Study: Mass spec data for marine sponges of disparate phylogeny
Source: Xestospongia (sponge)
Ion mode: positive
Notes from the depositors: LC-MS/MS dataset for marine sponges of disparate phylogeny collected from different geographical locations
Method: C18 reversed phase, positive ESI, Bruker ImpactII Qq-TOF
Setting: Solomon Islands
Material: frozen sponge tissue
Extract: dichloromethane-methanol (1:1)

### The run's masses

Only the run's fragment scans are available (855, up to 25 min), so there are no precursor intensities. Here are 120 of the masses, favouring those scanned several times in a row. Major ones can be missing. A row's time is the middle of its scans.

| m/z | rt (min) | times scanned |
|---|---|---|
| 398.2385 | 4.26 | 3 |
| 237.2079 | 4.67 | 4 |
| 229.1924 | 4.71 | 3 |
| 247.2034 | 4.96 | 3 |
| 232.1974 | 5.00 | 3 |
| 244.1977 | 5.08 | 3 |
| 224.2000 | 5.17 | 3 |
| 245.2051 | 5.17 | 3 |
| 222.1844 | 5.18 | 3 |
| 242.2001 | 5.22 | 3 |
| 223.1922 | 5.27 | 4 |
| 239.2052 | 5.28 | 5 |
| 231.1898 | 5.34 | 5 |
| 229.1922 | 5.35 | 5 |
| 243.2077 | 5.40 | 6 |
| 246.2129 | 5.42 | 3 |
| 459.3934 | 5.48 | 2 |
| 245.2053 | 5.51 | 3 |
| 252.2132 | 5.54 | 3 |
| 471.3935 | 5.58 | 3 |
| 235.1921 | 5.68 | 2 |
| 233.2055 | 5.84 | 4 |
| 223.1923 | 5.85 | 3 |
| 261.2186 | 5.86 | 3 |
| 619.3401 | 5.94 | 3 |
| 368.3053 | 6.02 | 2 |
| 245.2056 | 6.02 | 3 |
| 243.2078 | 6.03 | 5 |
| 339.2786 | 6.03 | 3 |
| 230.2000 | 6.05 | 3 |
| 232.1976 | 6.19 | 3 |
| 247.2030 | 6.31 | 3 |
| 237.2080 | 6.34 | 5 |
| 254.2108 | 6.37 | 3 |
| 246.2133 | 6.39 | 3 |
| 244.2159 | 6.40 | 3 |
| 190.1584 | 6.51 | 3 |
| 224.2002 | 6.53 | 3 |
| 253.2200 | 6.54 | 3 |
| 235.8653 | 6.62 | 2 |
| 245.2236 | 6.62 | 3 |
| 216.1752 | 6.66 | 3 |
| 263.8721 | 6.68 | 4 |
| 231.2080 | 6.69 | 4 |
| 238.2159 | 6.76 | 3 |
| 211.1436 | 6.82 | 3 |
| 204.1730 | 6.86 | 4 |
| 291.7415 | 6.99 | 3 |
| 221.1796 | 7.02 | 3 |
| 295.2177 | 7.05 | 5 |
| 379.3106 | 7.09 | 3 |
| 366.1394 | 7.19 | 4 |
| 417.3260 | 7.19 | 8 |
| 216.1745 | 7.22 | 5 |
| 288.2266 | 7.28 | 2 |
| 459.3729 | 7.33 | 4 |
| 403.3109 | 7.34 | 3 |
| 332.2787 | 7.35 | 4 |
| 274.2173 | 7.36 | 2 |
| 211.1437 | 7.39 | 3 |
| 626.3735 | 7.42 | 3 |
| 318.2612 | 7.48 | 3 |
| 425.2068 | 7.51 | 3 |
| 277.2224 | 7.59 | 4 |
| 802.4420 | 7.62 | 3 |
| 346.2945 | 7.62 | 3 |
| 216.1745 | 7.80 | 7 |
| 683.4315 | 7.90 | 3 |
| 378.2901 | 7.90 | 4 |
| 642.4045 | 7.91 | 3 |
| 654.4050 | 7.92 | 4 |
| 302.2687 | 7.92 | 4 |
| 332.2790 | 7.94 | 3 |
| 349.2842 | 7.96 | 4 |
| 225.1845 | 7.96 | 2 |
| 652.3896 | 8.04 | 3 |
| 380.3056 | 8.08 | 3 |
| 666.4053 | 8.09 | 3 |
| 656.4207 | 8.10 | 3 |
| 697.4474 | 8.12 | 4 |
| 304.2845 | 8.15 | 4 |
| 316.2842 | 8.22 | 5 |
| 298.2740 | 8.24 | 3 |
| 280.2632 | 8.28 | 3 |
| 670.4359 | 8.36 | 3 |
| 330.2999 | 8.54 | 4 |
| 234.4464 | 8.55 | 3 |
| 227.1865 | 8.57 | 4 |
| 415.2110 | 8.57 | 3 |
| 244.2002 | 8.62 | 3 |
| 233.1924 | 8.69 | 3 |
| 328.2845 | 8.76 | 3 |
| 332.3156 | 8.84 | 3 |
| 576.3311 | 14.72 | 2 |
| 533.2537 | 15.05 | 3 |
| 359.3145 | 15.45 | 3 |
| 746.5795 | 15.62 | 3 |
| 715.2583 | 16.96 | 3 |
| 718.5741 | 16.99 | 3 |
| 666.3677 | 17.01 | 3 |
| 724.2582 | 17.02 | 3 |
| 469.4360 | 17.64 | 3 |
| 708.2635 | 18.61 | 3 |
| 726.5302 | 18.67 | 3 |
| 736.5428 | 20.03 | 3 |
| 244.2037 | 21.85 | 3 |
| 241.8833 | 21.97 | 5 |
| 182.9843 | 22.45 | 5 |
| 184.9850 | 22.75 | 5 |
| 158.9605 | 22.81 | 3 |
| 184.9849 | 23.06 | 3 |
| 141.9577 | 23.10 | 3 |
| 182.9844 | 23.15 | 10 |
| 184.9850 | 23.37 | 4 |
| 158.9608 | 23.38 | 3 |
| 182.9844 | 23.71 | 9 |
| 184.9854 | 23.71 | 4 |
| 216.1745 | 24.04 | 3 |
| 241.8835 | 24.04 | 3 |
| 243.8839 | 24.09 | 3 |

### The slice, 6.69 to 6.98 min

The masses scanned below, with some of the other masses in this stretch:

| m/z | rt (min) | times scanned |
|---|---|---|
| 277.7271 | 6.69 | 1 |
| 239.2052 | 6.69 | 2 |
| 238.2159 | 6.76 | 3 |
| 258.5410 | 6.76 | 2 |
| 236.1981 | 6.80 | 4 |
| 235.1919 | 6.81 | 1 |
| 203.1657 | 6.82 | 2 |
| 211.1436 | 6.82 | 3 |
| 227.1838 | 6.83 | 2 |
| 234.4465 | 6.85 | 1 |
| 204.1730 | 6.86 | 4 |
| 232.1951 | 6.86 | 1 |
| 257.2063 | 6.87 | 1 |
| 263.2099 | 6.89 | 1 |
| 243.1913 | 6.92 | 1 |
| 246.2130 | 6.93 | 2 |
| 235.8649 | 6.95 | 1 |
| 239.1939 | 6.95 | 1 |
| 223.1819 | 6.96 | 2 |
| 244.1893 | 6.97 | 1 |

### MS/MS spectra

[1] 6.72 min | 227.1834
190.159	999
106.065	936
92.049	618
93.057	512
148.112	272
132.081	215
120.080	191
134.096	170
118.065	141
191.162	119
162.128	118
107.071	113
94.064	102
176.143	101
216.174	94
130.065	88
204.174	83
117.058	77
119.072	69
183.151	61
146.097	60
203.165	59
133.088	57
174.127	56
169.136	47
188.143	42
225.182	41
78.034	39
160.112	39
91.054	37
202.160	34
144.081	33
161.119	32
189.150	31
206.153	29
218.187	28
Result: Unassigned.

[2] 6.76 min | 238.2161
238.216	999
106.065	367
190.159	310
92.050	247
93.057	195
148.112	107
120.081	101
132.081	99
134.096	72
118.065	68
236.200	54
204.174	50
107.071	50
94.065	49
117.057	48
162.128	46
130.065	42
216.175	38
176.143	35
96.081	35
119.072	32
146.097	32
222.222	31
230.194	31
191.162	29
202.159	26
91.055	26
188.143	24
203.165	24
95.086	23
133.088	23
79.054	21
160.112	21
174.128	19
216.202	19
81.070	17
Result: Formula candidates: C15H28NO+ 0.87. The first would be C15H27NO as [M+H]+. Assuming C15H28NO+: peaks explained: 106.065 C7H8N+, 96.081 C6H10N+, 95.086 C7H11+, 94.065 C6H8N+, 92.050 C6H6N+, 91.055 C7H7+, 81.070 C6H9+, 79.054 C6H7+.

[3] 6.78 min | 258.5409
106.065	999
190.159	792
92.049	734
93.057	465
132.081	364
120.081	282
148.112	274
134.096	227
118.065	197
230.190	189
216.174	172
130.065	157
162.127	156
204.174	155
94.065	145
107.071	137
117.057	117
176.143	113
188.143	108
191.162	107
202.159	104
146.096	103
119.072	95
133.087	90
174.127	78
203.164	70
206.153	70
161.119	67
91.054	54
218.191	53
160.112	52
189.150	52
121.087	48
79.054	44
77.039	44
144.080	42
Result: No annotation.

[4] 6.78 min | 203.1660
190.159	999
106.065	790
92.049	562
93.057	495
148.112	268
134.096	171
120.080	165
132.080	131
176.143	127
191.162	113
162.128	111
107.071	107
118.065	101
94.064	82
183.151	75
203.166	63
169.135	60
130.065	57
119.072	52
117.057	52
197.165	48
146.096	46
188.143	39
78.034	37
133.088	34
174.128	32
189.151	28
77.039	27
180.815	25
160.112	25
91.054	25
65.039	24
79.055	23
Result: No annotation.

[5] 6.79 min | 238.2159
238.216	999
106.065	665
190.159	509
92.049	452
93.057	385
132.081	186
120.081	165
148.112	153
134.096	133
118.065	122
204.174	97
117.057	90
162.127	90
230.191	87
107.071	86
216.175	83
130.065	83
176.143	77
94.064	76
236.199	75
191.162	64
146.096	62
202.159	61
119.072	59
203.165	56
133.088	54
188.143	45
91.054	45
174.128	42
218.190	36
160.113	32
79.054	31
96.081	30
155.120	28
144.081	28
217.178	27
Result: Formula candidates: C15H28NO+ 0.40.

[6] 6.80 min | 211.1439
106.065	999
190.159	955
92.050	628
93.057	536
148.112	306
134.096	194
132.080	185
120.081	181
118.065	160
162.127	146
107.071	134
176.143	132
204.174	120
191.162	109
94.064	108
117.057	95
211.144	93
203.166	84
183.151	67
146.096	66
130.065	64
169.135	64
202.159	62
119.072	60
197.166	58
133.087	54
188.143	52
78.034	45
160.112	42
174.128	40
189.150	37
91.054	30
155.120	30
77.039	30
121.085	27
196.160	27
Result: Ion C11H19N2O2+, likely [M+H]+ of C11H18N2O2; structure open. (p = 0.85).
Peak formulas, by exact mass: m/z 78.034 C5H4N+ | m/z 92.050 C6H6N+ | m/z 94.064 C6H8N+ | m/z 106.065 C7H8N+ | m/z 118.065 C8H8N+ | m/z 130.065 C9H8N+ | m/z 211.144 C11H19N2O2+ (precursor)

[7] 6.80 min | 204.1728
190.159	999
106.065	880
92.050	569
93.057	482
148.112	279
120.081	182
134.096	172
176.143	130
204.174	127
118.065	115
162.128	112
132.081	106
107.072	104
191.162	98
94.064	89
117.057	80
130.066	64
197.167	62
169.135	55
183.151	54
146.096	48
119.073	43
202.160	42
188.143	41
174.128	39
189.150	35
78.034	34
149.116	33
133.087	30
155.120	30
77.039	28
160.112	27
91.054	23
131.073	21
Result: Ion formula C14H22N+; adduct and structure open. May be an in-source fragment. (p = 0.91).
Peak formulas, by exact mass: m/z 92.050 C6H6N+ | m/z 94.064 C6H8N+ | m/z 106.065 C7H8N+ loss of C7H14 | m/z 118.065 C8H8N+ loss of C6H14

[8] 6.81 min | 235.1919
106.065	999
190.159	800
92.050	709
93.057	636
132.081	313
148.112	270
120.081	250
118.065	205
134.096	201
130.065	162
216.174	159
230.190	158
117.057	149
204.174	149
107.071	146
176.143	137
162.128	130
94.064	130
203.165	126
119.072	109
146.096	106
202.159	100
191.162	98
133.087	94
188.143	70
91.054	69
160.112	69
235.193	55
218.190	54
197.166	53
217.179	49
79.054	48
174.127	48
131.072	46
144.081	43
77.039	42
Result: Mass differences fit CH4O to 203.165. Small ions: 118.065 C8H8N+, 106.065 C7H8N+, 92.050 C6H6N+. Formula candidates: C13H23N4+ 0.15.

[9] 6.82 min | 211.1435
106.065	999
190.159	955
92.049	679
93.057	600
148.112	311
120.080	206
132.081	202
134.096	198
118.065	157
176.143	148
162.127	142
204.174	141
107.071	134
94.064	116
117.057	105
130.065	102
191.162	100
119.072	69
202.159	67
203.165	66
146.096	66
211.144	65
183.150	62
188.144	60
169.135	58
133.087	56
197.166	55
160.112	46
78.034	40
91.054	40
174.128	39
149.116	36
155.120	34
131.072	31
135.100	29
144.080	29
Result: Ion C11H19N2O2+, likely [M+H]+ of C11H18N2O2; structure open. (p = 0.85).
Peak formulas, by exact mass: m/z 78.034 C5H4N+ | m/z 92.049 C6H6N+ | m/z 94.064 C6H8N+ | m/z 106.065 C7H8N+ | m/z 118.065 C8H8N+ | m/z 130.065 C9H8N+ | m/z 183.150 C10H19N2O+ loss of CO | m/z 211.144 C11H19N2O2+ (precursor)

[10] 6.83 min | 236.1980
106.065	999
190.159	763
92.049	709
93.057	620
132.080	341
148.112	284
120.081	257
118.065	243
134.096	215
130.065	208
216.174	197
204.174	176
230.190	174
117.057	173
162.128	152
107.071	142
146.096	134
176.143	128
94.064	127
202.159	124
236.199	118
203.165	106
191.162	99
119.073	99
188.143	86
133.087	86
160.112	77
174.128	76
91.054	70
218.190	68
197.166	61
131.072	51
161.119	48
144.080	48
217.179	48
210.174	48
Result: Ion C15H26NO+, likely [M+H]+ of C15H25NO; structure open. (p = 0.73).
Peak formulas, by exact mass: m/z 91.054 C7H7+ | m/z 92.049 C6H6N+ | m/z 94.064 C6H8N+ | m/z 106.065 C7H8N+ | m/z 118.065 C8H8N+ | m/z 236.199 C15H26NO+ (precursor)

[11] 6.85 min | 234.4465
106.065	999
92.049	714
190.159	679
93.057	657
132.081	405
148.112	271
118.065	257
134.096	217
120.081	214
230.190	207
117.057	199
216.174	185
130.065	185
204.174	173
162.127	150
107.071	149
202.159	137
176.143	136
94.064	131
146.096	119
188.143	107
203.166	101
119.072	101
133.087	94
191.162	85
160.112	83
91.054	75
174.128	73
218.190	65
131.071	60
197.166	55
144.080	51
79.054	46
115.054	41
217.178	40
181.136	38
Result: No annotation.

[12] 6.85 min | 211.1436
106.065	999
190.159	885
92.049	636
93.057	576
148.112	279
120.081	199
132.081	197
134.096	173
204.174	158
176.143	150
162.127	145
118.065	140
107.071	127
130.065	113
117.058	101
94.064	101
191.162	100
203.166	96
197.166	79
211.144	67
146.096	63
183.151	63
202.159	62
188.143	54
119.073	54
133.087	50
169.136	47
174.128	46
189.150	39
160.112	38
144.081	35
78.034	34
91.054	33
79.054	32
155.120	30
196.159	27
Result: Ion C11H19N2O2+, likely [M+H]+ of C11H18N2O2; structure open. (p = 0.85).
Peak formulas, by exact mass: m/z 92.049 C6H6N+ | m/z 94.064 C6H8N+ | m/z 106.065 C7H8N+ | m/z 118.065 C8H8N+ | m/z 130.065 C9H8N+ | m/z 211.144 C11H19N2O2+ (precursor)

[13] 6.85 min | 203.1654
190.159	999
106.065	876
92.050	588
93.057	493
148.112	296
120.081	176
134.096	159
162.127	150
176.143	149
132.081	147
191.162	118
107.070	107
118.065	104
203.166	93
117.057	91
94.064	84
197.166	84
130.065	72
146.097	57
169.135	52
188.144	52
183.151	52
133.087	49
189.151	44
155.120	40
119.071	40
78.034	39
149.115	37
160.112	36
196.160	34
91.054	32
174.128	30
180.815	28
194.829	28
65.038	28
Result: No annotation.

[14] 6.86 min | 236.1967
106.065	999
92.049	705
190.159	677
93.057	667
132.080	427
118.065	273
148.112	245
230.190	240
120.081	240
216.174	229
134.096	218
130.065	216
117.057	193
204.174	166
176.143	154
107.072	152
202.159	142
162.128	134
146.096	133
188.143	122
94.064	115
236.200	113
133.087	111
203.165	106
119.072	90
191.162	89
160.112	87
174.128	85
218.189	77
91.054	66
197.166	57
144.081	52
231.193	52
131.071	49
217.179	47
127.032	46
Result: Unknown.

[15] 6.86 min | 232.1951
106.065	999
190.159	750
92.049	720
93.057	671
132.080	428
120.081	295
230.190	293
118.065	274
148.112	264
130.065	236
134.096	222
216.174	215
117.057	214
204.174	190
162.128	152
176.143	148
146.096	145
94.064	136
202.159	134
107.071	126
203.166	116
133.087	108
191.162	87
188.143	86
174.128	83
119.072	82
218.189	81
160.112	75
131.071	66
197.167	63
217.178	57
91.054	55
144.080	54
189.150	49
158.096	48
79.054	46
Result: No annotation.

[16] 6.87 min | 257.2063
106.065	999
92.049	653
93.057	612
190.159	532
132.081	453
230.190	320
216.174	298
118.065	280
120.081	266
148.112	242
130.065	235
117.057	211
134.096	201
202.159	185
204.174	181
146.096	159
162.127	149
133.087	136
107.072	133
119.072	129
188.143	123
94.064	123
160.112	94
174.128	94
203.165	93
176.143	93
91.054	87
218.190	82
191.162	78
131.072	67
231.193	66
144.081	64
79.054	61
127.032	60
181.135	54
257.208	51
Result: Unassigned.

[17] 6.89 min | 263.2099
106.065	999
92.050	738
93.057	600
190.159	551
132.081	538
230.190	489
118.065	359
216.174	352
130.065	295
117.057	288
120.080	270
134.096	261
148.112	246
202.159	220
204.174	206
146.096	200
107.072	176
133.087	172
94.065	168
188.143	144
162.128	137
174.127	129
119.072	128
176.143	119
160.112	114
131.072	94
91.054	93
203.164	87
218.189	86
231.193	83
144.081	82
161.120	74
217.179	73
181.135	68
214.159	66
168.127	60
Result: Small ions: 118.065 C8H8N+, 106.065 C7H8N+, 92.050 C6H6N+, 91.054 C7H7+. Formula candidates: C16H27N2O+ 0.30.

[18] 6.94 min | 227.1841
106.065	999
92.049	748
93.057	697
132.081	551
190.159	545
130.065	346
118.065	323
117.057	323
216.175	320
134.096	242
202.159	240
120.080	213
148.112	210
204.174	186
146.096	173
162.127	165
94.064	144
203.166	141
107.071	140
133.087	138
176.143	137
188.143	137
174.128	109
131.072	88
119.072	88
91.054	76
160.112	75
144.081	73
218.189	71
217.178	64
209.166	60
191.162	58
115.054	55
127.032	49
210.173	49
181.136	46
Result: No annotation.

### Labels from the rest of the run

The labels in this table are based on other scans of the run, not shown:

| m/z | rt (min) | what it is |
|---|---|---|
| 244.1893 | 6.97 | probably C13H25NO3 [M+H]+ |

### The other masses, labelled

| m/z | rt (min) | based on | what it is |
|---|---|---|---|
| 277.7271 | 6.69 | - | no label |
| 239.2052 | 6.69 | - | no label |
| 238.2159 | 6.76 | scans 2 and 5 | no label |
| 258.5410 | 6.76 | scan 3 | no label |
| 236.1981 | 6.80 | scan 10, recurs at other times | probably C15H25NO [M+H]+ (perhaps background, or a peak's tail) |
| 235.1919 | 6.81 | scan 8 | no label |
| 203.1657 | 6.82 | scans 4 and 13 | no label |
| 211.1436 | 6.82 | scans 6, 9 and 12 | probably C11H18N2O2 [M+H]+ |
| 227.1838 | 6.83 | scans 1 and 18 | no label |
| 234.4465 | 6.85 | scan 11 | no label |
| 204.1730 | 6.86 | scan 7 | C14H22N+ |
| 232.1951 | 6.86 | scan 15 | no label |
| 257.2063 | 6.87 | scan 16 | no label |
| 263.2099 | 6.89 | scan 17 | no label |
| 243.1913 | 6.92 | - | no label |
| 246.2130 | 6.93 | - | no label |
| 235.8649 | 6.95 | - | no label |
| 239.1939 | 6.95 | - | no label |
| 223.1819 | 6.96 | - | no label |